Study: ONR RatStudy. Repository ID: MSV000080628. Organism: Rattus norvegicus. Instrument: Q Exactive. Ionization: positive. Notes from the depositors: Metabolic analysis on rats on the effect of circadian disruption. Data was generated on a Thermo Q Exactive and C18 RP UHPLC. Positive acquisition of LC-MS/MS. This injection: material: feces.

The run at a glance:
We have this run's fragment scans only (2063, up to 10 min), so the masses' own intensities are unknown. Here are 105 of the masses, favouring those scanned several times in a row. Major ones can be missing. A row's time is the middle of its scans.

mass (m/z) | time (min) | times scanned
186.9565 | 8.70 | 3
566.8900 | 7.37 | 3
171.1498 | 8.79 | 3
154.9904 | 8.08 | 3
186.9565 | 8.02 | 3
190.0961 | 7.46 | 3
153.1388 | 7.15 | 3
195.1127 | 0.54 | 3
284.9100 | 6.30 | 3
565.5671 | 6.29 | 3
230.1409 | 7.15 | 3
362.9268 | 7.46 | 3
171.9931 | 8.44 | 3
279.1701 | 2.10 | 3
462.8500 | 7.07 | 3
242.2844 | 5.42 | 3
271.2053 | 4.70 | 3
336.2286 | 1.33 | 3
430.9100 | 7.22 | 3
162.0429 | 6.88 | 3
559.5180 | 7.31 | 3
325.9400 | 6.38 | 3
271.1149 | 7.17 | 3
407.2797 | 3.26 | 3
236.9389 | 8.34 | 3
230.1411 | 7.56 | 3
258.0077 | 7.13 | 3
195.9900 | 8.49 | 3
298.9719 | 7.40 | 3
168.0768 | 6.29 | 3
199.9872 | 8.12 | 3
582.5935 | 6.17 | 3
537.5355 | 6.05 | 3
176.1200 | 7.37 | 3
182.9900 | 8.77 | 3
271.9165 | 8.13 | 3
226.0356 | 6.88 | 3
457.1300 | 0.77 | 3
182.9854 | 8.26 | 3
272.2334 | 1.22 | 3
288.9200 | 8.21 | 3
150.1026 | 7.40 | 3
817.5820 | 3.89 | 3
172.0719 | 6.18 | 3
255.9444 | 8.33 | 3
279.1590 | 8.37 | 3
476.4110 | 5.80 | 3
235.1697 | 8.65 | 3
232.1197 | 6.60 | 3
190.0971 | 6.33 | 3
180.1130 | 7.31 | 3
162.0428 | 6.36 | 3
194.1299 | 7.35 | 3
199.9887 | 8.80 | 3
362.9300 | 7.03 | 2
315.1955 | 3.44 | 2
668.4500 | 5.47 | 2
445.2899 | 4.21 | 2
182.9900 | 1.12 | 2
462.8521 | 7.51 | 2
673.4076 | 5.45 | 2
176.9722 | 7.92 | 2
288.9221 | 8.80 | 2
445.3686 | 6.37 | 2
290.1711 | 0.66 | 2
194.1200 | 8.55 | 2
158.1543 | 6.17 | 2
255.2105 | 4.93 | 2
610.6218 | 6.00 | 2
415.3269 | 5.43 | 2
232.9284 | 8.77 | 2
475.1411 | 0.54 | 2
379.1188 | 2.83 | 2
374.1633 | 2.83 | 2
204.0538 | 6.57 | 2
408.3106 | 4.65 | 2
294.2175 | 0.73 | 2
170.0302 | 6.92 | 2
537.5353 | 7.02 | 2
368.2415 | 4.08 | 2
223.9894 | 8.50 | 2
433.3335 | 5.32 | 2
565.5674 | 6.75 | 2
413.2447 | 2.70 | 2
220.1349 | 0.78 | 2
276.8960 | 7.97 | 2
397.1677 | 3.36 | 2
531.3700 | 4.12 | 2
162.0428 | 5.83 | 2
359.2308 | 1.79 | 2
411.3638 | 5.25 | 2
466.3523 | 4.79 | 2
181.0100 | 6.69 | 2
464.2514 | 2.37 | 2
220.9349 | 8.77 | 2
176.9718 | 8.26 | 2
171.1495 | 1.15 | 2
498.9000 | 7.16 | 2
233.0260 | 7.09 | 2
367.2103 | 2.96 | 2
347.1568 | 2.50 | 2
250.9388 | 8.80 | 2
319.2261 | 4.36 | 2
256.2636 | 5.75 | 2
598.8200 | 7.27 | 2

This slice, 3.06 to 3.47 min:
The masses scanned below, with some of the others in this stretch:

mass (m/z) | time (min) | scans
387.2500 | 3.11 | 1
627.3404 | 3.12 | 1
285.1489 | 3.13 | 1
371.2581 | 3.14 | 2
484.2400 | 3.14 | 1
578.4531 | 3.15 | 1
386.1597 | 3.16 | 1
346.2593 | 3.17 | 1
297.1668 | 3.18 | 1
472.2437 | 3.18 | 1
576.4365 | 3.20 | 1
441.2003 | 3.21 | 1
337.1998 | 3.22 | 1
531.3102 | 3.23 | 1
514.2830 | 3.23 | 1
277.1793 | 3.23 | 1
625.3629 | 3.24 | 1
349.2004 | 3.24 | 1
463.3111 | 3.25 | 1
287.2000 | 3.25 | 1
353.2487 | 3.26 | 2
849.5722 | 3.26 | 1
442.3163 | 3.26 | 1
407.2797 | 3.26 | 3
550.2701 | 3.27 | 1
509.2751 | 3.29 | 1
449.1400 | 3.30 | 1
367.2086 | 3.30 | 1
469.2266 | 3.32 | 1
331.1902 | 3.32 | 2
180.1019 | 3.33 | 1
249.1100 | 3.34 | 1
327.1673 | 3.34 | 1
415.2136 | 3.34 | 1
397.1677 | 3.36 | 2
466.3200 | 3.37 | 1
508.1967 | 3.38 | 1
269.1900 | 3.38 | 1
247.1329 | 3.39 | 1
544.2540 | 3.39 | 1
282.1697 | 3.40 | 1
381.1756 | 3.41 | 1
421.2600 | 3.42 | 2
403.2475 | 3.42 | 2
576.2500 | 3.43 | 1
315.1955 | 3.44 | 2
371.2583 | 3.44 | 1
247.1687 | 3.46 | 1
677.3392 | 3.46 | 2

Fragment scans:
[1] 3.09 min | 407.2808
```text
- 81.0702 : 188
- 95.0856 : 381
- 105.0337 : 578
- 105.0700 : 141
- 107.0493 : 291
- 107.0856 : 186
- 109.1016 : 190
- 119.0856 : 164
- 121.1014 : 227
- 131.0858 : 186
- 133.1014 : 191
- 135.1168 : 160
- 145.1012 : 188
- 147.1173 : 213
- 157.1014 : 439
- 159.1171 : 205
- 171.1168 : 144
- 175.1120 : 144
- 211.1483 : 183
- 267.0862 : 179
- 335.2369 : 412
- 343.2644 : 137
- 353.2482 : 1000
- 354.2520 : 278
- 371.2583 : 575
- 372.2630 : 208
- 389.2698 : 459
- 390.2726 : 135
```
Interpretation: Ion C24H39O5+, likely [M+H]+ of C24H38O5; structure open. Estimated probability 0.92. Class: Steroids and steroid derivatives.
Assigned peaks: 81.0702 = C6H9+; 95.0856 = C7H11+; 105.0337 = C7H5O+; 105.0700 = C8H9+; 107.0493 = C7H7O+; 107.0856 = C8H11+; 109.1016 = C8H13+; 119.0856 = C9H11+; 121.1014 = C9H13+; 131.0858 = C10H11+; 133.1014 = C10H13+; 135.1168 = C10H15+; 145.1012 = C11H13+; 147.1173 = C11H15+; 157.1014 = C12H13+; 159.1171 = C12H15+; 171.1168 = C13H15+; 175.1120 = C12H15O+; 211.1483 = C16H19+; 335.2369 = C24H31O+; 343.2644 = C23H35O2+; 353.2482 = C24H33O2+; 371.2583 = C24H35O3+; 389.2698 = C24H37O4+

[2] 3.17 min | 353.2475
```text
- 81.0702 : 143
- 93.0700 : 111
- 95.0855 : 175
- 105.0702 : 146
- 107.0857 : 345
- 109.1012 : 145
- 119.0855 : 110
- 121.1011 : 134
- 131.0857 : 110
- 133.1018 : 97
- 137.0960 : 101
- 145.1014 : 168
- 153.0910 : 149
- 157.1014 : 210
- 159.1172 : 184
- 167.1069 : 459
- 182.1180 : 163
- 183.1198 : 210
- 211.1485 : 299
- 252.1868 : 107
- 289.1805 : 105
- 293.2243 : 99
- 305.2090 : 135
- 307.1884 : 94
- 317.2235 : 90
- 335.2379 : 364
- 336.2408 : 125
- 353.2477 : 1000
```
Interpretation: Best ion formula, uncertain: C24H33O2+. May be an in-source fragment. Estimated probability 0.78.
Assigned peaks: 81.0702 = C6H9+; 93.0700 = C7H9+; 95.0855 = C7H11+; 105.0702 = C8H9+; 107.0857 = C8H11+; 109.1012 = C8H13+; 119.0855 = C9H11+; 121.1011 = C9H13+; 131.0857 = C10H11+; 133.1018 = C10H13+; 137.0960 = C9H13O+; 145.1014 = C11H13+; 153.0910 = C9H13O2+; 157.1014 = C12H13+; 159.1172 = C12H15+; 167.1069 = C10H15O2+; 211.1485 = C16H19+; 252.1868 = C19H24+•; 335.2379 = C24H31O+; 353.2477 = C24H33O2+ (precursor)

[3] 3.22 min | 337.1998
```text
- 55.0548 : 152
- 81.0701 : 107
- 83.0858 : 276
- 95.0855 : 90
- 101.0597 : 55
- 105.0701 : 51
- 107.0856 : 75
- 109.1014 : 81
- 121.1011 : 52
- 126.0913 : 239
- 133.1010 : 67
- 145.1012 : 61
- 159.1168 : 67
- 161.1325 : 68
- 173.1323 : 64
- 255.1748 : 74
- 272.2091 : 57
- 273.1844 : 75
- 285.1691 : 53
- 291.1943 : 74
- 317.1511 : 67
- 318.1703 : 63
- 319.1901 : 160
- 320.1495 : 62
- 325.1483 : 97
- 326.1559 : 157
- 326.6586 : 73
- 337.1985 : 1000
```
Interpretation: Best ion formula, uncertain: C19H29O5+. Estimated probability 0.55.
Assigned peaks: 55.0548 = C4H7+; 81.0701 = C6H9+; 83.0858 = C6H11+; 95.0855 = C7H11+; 101.0597 = C5H9O2+; 105.0701 = C8H9+; 107.0856 = C8H11+; 109.1014 = C8H13+; 121.1011 = C9H13+; 133.1010 = C10H13+; 145.1012 = C11H13+; 159.1168 = C12H15+; 161.1325 = C12H17+; 173.1323 = C13H17+; 255.1748 = C18H23O+; 273.1844 = C18H25O2+; 285.1691 = C15H25O5+; 291.1943 = C18H27O3+; 319.1901 = C19H27O4+; 337.1985 = C19H29O5+ (precursor)

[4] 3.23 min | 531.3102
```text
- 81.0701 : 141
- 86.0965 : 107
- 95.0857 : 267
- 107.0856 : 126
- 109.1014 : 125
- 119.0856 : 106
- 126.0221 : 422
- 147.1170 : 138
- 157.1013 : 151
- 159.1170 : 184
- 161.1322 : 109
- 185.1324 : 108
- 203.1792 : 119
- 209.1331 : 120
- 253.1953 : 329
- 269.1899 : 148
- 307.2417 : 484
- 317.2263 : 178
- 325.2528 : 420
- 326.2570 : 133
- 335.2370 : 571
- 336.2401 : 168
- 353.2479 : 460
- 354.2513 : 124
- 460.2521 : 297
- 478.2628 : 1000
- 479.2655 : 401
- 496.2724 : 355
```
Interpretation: Tentatively CC(C=CC(=O)NCCS(=O)(=O)O)C1CCC2C3C(O)C(O)C4CC(O)CCC4(C)C3CCC12C (C26H43NO7S, [M+NH4]+). Estimated probability 0.60. Class: Steroids and steroid derivatives.
Assigned peaks: 81.0701 = C6H9+; 86.0965 = C5H12N+; 95.0857 = C7H11+; 107.0856 = C8H11+; 109.1014 = C8H13+; 119.0856 = C9H11+; 126.0221 = C2H8NO3S+; 147.1170 = C11H15+; 157.1013 = C12H13+; 159.1170 = C12H15+; 161.1322 = C12H17+; 185.1324 = C14H17+; 203.1792 = C15H23+; 253.1953 = C19H25+; 269.1899 = C19H25O+; 325.2528 = C23H33O+; 460.2521 = C26H38NO4S+; 478.2628 = C26H40NO5S+; 496.2724 = C26H42NO6S+
Ranked candidates for C26H43NO7S [M+NH4]+: CC(C=CC(=O)NCCS(=O)(=O)O)C1CCC2C3C(O)C(O)C4CC(O)CCC4(C)C3CCC12C 60%; none of these 40%

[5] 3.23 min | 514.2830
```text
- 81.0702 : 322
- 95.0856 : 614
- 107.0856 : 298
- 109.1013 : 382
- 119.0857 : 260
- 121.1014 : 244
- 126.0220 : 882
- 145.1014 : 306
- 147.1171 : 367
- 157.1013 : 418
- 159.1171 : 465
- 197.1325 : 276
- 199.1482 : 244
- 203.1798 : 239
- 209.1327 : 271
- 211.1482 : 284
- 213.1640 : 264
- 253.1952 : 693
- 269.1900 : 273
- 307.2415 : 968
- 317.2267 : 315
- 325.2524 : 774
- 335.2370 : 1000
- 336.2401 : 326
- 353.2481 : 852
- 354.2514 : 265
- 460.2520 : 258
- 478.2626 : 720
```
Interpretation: Elutes with scan 4, and together they fit one molecule, C26H43NO7S, as [M+NH4]+ there and [M+H]+ here. So this ion is probably C26H44NO7S+.
Assigned peaks: 81.0702 = C6H9+; 95.0856 = C7H11+; 107.0856 = C8H11+; 109.1013 = C8H13+; 119.0857 = C9H11+; 121.1014 = C9H13+; 126.0220 = C2H8NO3S+; 145.1014 = C11H13+; 147.1171 = C11H15+; 157.1013 = C12H13+; 159.1171 = C12H15+; 197.1325 = C15H17+; 199.1482 = C15H19+; 203.1798 = C15H23+; 209.1327 = C16H17+; 211.1482 = C16H19+; 213.1640 = C16H21+; 253.1952 = C19H25+; 269.1900 = C19H25O+; 307.2415 = C23H31+; 317.2267 = C24H29+; 325.2524 = C23H33O+; 335.2370 = C24H31O+; 353.2481 = C24H33O2+; 460.2520 = C26H38NO4S+; 478.2626 = C26H40NO5S+
Ranked candidates for C26H43NO7S [M+H]+: CC(=CCC(=O)NCCS(=O)(=O)O)C1CCC2C3C(O)C(O)C4CC(O)CCC4(C)C3CCC12C (in silico) 20%; CC(C=CC(=O)NCCS(=O)(=O)O)C1CCC2C3C(O)CC4CC(O)CCC4(C)C3CC(O)C12C (in silico) 3%; none of these 77%

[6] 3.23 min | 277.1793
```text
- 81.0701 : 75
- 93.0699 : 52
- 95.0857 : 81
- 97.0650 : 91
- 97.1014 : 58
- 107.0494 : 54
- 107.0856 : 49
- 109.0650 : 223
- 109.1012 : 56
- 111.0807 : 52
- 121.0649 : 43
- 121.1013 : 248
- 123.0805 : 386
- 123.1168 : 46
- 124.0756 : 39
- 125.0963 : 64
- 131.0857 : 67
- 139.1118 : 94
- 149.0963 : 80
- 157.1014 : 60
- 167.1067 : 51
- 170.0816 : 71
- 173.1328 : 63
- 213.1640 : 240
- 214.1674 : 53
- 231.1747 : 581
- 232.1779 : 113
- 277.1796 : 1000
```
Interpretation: Composition C17H25O3+; not identified further. Estimated probability 1.00.
Assigned peaks: 81.0701 = C6H9+; 93.0699 = C7H9+; 95.0857 = C7H11+; 97.0650 = C6H9O+; 97.1014 = C7H13+; 107.0494 = C7H7O+; 107.0856 = C8H11+; 109.0650 = C7H9O+; 109.1012 = C8H13+; 111.0807 = C7H11O+; 121.0649 = C8H9O+; 121.1013 = C9H13+; 123.0805 = C8H11O+; 123.1168 = C9H15+; 125.0963 = C8H13O+; 131.0857 = C10H11+; 139.1118 = C9H15O+; 149.0963 = C10H13O+; 157.1014 = C12H13+; 167.1067 = C10H15O2+; 173.1328 = C13H17+; 213.1640 = C16H21+; 231.1747 = C16H23O+; 277.1796 = C17H25O3+ (precursor)

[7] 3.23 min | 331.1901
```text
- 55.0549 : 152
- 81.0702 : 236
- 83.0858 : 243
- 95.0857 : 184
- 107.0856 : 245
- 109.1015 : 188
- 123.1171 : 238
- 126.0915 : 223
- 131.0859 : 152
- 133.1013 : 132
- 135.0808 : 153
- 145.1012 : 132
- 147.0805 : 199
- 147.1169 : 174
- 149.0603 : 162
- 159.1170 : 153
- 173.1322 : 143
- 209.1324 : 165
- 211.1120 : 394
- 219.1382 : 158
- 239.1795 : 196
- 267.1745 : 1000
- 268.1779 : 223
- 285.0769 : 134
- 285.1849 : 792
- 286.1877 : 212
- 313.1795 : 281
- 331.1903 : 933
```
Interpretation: Composition C20H27O4+; not identified further. Estimated probability 1.00.
Assigned peaks: 55.0549 = C4H7+; 81.0702 = C6H9+; 83.0858 = C6H11+; 95.0857 = C7H11+; 107.0856 = C8H11+; 109.1015 = C8H13+; 123.1171 = C9H15+; 131.0859 = C10H11+; 133.1013 = C10H13+; 135.0808 = C9H11O+; 145.1012 = C11H13+; 147.0805 = C10H11O+; 147.1169 = C11H15+; 149.0603 = C9H9O2+; 159.1170 = C12H15+; 173.1322 = C13H17+; 209.1324 = C16H17+; 211.1120 = C15H15O+; 219.1382 = C14H19O2+; 239.1795 = C18H23+; 267.1745 = C19H23O+; 285.1849 = C19H25O2+; 313.1795 = C20H25O3+; 331.1903 = C20H27O4+ (precursor)

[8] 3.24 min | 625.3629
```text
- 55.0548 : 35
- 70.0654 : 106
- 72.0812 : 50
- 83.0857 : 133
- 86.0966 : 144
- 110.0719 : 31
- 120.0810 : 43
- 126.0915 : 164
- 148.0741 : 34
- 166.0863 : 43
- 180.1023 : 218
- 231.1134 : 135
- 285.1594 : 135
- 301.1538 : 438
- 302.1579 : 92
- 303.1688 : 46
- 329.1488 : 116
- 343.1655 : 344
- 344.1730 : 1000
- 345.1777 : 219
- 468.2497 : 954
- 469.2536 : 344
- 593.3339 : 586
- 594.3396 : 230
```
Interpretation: Ion C34H49N4O7+, likely [M+H]+ of C34H48N4O7; structure open. Estimated probability 0.97. Class: Tetrapyrroles and derivatives.
Assigned peaks: 70.0654 = C4H8N+; 72.0812 = C4H10N+; 83.0857 = C6H11+; 86.0966 = C5H12N+; 120.0810 = C8H10N+; 126.0915 = C7H12NO+; 166.0863 = C9H12NO2+; 180.1023 = C10H14NO2+; 231.1134 = C13H15N2O2+; 285.1594 = C17H21N2O2+; 301.1538 = C17H21N2O3+; 329.1488 = C18H21N2O4+; 343.1655 = C19H23N2O4+; 468.2497 = C26H34N3O5+; 593.3339 = C33H45N4O6+

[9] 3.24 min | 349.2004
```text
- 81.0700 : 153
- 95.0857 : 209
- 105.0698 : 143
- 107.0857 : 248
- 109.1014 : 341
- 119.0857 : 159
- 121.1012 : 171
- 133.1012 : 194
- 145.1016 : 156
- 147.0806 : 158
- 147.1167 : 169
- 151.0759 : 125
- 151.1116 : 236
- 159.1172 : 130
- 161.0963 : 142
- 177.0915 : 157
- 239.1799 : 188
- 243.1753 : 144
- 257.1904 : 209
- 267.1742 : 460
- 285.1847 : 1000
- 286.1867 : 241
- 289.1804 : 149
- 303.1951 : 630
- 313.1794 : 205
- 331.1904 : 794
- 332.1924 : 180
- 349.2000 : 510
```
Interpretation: Composition C20H29O5+; not identified further. Estimated probability 1.00.
Assigned peaks: 81.0700 = C6H9+; 95.0857 = C7H11+; 105.0698 = C8H9+; 107.0857 = C8H11+; 109.1014 = C8H13+; 119.0857 = C9H11+; 121.1012 = C9H13+; 133.1012 = C10H13+; 145.1016 = C11H13+; 147.0806 = C10H11O+; 147.1167 = C11H15+; 151.0759 = C9H11O2+; 151.1116 = C10H15O+; 159.1172 = C12H15+; 161.0963 = C11H13O+; 177.0915 = C11H13O2+; 239.1799 = C18H23+; 243.1753 = C17H23O+; 257.1904 = C18H25O+; 267.1742 = C19H23O+; 285.1847 = C19H25O2+; 289.1804 = C18H25O3+; 303.1951 = C19H27O3+; 313.1794 = C20H25O3+; 331.1904 = C20H27O4+; 349.2000 = C20H29O5+ (precursor)

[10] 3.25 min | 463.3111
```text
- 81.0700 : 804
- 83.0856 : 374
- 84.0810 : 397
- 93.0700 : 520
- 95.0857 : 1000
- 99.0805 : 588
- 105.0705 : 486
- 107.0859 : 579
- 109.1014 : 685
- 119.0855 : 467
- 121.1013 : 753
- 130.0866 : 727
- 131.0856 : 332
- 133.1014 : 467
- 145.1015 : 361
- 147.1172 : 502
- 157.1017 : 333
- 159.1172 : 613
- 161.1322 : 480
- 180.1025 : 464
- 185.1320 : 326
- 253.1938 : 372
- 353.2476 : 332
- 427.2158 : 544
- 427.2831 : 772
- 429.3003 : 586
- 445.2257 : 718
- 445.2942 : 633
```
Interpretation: Fragments with one fitting formula: 161.1322 C12H17+, 159.1172 C12H15+, 157.1017 C12H13+, 147.1172 C11H15+, 145.1015 C11H13+, 133.1014 C10H13+, 131.0856 C10H11+, 121.1013 C9H13+, 119.0855 C9H11+, 109.1014 C8H13+, 107.0859 C8H11+, 105.0705 C8H9+, 95.0857 C7H11+, 93.0700 C7H9+, 84.0810 C5H10N+, 83.0856 C6H11+, 81.0700 C6H9+. Possible markers: 84.0810 (lysine or pipecolate immonium).

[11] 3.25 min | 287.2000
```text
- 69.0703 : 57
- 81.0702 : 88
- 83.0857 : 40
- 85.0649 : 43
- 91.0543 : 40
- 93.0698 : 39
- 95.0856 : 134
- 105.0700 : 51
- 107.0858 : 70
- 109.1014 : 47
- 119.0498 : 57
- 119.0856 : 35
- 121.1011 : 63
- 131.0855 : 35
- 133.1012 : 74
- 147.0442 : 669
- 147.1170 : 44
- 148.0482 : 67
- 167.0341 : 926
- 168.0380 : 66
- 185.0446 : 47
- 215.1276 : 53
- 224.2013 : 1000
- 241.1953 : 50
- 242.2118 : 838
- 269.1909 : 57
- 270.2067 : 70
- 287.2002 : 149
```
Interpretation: Best ion formula, uncertain: C19H27O2+. Much of the strong signal is not assigned to this ion.

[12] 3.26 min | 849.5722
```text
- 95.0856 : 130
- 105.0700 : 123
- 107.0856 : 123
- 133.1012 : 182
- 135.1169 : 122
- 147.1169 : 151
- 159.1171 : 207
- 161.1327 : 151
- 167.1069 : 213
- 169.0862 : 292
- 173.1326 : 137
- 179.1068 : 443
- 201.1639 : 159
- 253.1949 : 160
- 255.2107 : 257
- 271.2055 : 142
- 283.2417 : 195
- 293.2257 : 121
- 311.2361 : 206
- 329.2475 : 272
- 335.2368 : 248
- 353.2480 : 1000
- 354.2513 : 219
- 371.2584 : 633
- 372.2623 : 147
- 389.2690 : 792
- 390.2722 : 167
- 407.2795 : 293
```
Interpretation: Composition C48H81O12+; not identified further. Estimated probability 0.99. Class: Steroids and steroid derivatives.
Assigned peaks: 95.0856 = C7H11+; 105.0700 = C8H9+; 107.0856 = C8H11+; 133.1012 = C10H13+; 135.1169 = C10H15+; 147.1169 = C11H15+; 159.1171 = C12H15+; 161.1327 = C12H17+; 167.1069 = C10H15O2+; 169.0862 = C9H13O3+; 173.1326 = C13H17+; 179.1068 = C11H15O2+; 201.1639 = C15H21+; 253.1949 = C19H25+; 255.2107 = C19H27+; 271.2055 = C19H27O+; 283.2417 = C21H31+; 293.2257 = C22H29+; 311.2361 = C22H31O+; 329.2475 = C22H33O2+; 335.2368 = C24H31O+; 353.2480 = C24H33O2+; 371.2584 = C24H35O3+; 389.2690 = C24H37O4+; 407.2795 = C24H39O5+

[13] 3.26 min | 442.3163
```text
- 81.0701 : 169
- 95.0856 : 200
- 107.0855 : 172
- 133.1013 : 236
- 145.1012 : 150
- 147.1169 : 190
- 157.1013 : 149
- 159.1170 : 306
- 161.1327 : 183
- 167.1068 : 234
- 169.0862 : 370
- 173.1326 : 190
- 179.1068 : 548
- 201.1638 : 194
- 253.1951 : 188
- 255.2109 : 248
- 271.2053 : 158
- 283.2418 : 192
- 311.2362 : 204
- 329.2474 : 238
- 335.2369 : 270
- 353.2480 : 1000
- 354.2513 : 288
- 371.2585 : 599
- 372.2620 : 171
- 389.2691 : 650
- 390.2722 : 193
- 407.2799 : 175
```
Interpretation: Ion C24H44NO6+, likely [M+NH4]+ of C24H40O6; structure open. Estimated probability 0.97. Class: Steroids and steroid derivatives.
Assigned peaks: 81.0701 = C6H9+; 95.0856 = C7H11+; 107.0855 = C8H11+; 133.1013 = C10H13+; 145.1012 = C11H13+; 147.1169 = C11H15+; 157.1013 = C12H13+; 159.1170 = C12H15+; 161.1327 = C12H17+; 167.1068 = C10H15O2+; 169.0862 = C9H13O3+; 173.1326 = C13H17+; 179.1068 = C11H15O2+; 201.1638 = C15H21+; 283.2418 = C21H31+; 311.2362 = C22H31O+; 329.2474 = C22H33O2+; 353.2480 = C24H33O2+; 371.2585 = C24H35O3+; 389.2691 = C24H37O4+; 407.2799 = C24H39O5+

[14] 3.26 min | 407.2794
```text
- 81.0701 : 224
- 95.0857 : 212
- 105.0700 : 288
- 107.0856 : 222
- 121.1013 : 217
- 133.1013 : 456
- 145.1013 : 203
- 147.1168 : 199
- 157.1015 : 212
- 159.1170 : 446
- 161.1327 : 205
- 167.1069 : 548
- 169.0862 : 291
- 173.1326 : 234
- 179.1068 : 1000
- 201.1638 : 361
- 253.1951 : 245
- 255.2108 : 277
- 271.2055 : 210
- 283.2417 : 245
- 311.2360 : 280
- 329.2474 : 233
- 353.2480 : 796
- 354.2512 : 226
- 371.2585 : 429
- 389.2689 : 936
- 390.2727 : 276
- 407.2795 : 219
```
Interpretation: Elutes with scan 13, and together they fit one molecule, C24H40O6, as [M+NH4]+ there and [M+H-H2O]+ here. That would make the ion C24H39O5+.
Assigned peaks: 81.0701 = C6H9+; 95.0857 = C7H11+; 105.0700 = C8H9+; 107.0856 = C8H11+; 121.1013 = C9H13+; 133.1013 = C10H13+; 145.1013 = C11H13+; 147.1168 = C11H15+; 157.1015 = C12H13+; 159.1170 = C12H15+; 161.1327 = C12H17+; 167.1069 = C10H15O2+; 169.0862 = C9H13O3+; 173.1326 = C13H17+; 179.1068 = C11H15O2+; 201.1638 = C15H21+; 255.2108 = C19H27+; 271.2055 = C19H27O+; 283.2417 = C21H31+; 311.2360 = C22H31O+; 329.2474 = C22H33O2+; 353.2480 = C24H33O2+; 371.2585 = C24H35O3+; 389.2689 = C24H37O4+; 407.2795 = C24H39O5+ (precursor)

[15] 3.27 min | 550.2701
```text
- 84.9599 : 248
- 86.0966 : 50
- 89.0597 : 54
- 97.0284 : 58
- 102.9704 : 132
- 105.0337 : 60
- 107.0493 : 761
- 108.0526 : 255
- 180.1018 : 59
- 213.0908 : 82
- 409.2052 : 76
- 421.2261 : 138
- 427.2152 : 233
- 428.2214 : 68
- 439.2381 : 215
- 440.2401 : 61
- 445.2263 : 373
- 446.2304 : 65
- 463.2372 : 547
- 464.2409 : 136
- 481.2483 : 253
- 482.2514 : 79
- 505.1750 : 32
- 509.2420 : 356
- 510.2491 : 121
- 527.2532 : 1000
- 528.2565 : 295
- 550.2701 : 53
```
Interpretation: Losses from the precursor: C5H7NO3 to 421.2261. Fragments with one fitting formula: 89.0597 C4H9O2+.

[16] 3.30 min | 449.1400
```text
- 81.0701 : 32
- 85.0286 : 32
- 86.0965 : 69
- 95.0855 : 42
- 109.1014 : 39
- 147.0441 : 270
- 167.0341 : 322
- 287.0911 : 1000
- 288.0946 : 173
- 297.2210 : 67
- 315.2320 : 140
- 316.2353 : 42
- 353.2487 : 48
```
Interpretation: Fragments with one fitting formula: 86.0965 C5H12N+. Candidate ion formulas, none certain: C17H25N2O12+, score 0.10.

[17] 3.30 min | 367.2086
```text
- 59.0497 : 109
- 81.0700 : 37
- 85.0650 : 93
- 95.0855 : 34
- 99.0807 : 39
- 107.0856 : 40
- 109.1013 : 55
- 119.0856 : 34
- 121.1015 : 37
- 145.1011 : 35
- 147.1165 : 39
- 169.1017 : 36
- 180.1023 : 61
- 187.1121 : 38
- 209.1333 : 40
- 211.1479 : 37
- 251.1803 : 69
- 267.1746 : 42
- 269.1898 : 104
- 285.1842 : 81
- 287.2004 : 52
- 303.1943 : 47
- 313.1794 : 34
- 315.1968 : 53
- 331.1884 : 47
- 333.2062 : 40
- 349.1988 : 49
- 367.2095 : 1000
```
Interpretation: Best ion formula, uncertain: C18H32NaO6+. Estimated probability 0.55.
Assigned peaks: 59.0497 = C3H7O+; 81.0700 = C6H9+; 85.0650 = C5H9O+; 95.0855 = C7H11+; 99.0807 = C6H11O+; 107.0856 = C8H11+; 109.1013 = C8H13+; 119.0856 = C9H11+; 121.1015 = C9H13+; 145.1011 = C11H13+; 147.1165 = C11H15+; 169.1017 = C13H13+; 187.1121 = C13H15O+; 209.1333 = C16H17+; 211.1479 = C16H19+; 287.2004 = C17H28NaO2+; 303.1943 = C17H28NaO3+; 349.1988 = C18H30NaO5+; 367.2095 = C18H32NaO6+ (precursor)

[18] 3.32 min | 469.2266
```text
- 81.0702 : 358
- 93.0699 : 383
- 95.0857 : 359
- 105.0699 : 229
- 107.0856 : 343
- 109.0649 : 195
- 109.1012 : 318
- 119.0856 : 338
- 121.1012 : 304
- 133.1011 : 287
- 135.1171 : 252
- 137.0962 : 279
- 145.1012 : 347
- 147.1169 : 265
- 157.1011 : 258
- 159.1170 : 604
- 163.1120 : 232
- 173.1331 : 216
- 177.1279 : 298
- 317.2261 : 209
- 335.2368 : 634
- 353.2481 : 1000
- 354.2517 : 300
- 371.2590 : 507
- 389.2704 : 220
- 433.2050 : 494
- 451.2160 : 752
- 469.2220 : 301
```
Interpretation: Losses from the precursor: H2O to 451.2160, 2 H2O to 433.2050, SO3 to 389.2704. Fragments with one fitting formula: 173.1331 C13H17+, 159.1170 C12H15+, 157.1011 C12H13+, 147.1169 C11H15+, 145.1012 C11H13+, 135.1171 C10H15+, 133.1011 C10H13+, 121.1012 C9H13+, 119.0856 C9H11+, 109.1012 C8H13+, 107.0856 C8H11+, 105.0699 C8H9+, 95.0857 C7H11+, 93.0699 C7H9+, 81.0702 C6H9+. Candidate ion formulas, none certain: C25H33N4O3S+, score 0.32.

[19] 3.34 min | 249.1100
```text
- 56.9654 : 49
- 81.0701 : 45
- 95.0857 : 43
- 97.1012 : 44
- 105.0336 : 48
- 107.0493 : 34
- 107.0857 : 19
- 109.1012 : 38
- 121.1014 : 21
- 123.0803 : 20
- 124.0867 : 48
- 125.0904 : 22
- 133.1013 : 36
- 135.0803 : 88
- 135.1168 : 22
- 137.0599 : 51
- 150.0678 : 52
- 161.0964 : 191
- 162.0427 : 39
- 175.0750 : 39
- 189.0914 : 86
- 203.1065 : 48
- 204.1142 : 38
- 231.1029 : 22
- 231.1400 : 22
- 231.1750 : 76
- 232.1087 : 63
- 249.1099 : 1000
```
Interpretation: Best ion formula, uncertain: C12H18NaO4+. Estimated probability 0.79.
Assigned peaks: 81.0701 = C6H9+; 95.0857 = C7H11+; 97.1012 = C7H13+; 105.0336 = C7H5O+; 107.0493 = C7H7O+; 107.0857 = C8H11+; 109.1012 = C8H13+; 121.1014 = C9H13+; 123.0803 = C8H11O+; 133.1013 = C10H13+; 135.0803 = C9H11O+; 135.1168 = C10H15+; 137.0599 = C8H9O2+; 150.0678 = C9H10O2+•; 161.0964 = C11H13O+; 175.0750 = C11H11O2+; 189.0914 = C12H13O2+; 232.1087 = C12H17NaO3+•; 249.1099 = C12H18NaO4+ (precursor)

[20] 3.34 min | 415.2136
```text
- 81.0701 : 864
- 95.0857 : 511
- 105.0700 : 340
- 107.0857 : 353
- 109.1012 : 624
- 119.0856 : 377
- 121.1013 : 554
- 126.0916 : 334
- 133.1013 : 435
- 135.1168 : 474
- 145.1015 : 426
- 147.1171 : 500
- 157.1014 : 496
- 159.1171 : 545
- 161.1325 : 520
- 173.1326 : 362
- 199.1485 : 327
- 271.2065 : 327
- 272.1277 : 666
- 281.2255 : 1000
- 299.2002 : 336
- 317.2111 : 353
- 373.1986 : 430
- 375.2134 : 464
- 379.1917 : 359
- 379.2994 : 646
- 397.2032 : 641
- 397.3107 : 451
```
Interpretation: Best ion formula, uncertain: C21H35O6S+. This ion alone may not settle the call. Estimated probability 0.77.
Assigned peaks: 81.0701 = C6H9+; 95.0857 = C7H11+; 105.0700 = C8H9+; 107.0857 = C8H11+; 109.1012 = C8H13+; 119.0856 = C9H11+; 121.1013 = C9H13+; 133.1013 = C10H13+; 135.1168 = C10H15+; 145.1015 = C11H13+; 147.1171 = C11H15+; 157.1014 = C12H13+; 159.1171 = C12H15+; 161.1325 = C12H17+; 173.1326 = C13H17+; 199.1485 = C15H19+; 271.2065 = C19H27O+; 272.1277 = C13H20O6+•; 299.2002 = C20H27O2+; 317.2111 = C20H29O3+; 379.1917 = C21H31O4S+; 397.2032 = C21H33O5S+

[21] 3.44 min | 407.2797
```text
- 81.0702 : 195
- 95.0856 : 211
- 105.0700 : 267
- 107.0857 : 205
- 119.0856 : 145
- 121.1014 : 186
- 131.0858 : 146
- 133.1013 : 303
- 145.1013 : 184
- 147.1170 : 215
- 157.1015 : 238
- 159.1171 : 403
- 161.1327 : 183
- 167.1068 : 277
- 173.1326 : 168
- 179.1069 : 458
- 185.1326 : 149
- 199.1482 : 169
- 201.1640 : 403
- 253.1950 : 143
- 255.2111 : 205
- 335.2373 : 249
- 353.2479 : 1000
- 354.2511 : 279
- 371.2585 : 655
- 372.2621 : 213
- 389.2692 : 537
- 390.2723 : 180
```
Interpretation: Elutes with scan 13, and the two masses fit one molecule, C24H40O6, as [M+NH4]+ there and [M+H-H2O]+ here. So this ion is probably C24H39O5+.
Assigned peaks: 81.0702 = C6H9+; 95.0856 = C7H11+; 105.0700 = C8H9+; 107.0857 = C8H11+; 119.0856 = C9H11+; 121.1014 = C9H13+; 131.0858 = C10H11+; 133.1013 = C10H13+; 145.1013 = C11H13+; 147.1170 = C11H15+; 157.1015 = C12H13+; 159.1171 = C12H15+; 161.1327 = C12H17+; 167.1068 = C10H15O2+; 173.1326 = C13H17+; 179.1069 = C11H15O2+; 185.1326 = C14H17+; 199.1482 = C15H19+; 201.1640 = C15H21+; 255.2111 = C19H27+; 335.2373 = C24H31O+; 353.2479 = C24H33O2+; 371.2585 = C24H35O3+; 389.2692 = C24H37O4+

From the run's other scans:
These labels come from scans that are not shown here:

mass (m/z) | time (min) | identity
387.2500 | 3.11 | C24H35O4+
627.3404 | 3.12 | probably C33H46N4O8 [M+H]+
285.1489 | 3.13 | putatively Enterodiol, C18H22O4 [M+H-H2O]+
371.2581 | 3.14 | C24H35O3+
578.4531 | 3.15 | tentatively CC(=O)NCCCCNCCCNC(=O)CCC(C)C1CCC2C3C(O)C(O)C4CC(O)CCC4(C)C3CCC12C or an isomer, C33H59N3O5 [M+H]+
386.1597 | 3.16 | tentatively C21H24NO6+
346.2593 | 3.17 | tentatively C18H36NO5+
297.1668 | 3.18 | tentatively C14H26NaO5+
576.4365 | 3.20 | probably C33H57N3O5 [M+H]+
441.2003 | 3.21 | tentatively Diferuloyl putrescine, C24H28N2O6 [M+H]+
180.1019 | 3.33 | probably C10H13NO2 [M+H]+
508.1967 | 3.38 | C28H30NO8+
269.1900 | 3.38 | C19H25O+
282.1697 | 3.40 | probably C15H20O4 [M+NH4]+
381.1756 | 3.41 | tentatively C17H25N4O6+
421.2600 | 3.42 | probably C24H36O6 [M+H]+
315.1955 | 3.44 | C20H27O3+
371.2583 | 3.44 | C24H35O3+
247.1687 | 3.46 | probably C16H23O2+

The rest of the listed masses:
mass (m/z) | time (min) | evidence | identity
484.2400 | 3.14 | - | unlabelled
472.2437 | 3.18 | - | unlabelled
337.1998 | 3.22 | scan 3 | tentatively C19H29O5+
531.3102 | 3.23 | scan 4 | tentatively CC(C=CC(=O)NCCS(=O)(=O)O)C1CCC2C3C(O)C(O)C4CC(O)CCC4(C)C3CCC12C, C26H43NO7S [M+NH4]+
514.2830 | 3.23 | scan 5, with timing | probably [M+H]+ of the molecule that gives 531.3102 (C26H43NO7S)
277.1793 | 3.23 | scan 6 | C17H25O3+
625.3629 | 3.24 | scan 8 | probably C34H48N4O7 [M+H]+
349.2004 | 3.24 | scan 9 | C20H29O5+
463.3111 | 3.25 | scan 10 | unlabelled
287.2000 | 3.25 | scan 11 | tentatively C19H27O2+ (the spectrum may be mixed)
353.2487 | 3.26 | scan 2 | tentatively C24H33O2+
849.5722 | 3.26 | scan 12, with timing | probably [2M+H]+ of the molecule that gives 442.3163 (C24H40O6)
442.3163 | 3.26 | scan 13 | probably C24H40O6 [M+NH4]+
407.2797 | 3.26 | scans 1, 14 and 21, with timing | probably [M+H-H2O]+ of the molecule that gives 442.3163 (C24H40O6)
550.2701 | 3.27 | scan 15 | unlabelled
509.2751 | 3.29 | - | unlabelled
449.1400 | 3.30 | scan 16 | unlabelled
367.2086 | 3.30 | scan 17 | tentatively C18H32NaO6+
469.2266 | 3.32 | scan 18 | unlabelled
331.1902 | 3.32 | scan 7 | C20H27O4+
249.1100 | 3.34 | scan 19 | tentatively C12H18NaO4+
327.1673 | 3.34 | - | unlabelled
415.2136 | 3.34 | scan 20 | tentatively C21H35O6S+
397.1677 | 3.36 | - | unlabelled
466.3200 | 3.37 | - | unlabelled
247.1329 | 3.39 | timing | probably [M+H-H2O]+ of the molecule that gives 282.1697 (C15H20O4)
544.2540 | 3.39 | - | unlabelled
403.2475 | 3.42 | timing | probably [M+H-H2O]+ of the molecule that gives 421.2600 (C24H36O6)
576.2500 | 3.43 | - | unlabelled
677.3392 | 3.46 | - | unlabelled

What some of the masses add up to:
- At 3.23 min, 2 masses probably come from one molecule, tentatively CC(C=CC(=O)NCCS(=O)(=O)O)C1CCC2C3C(O)C(O)C4CC(O)CCC4(C)C3CCC12C (C26H43NO7S): 531.3102 [M+NH4]+ and 514.2830 [M+H]+.
- At 3.26 min, 3 masses probably come from one molecule, C24H40O6: 442.3163 [M+NH4]+, 407.2797 [M+H-H2O]+ and 849.5722 [2M+H]+.
- At 3.40 min, 2 masses probably come from one molecule, C15H20O4: 282.1697 [M+NH4]+ and 247.1329 [M+H-H2O]+.
- At 3.42 min, 2 masses probably come from one molecule, C24H36O6: 421.2600 [M+H]+ and 403.2475 [M+H-H2O]+.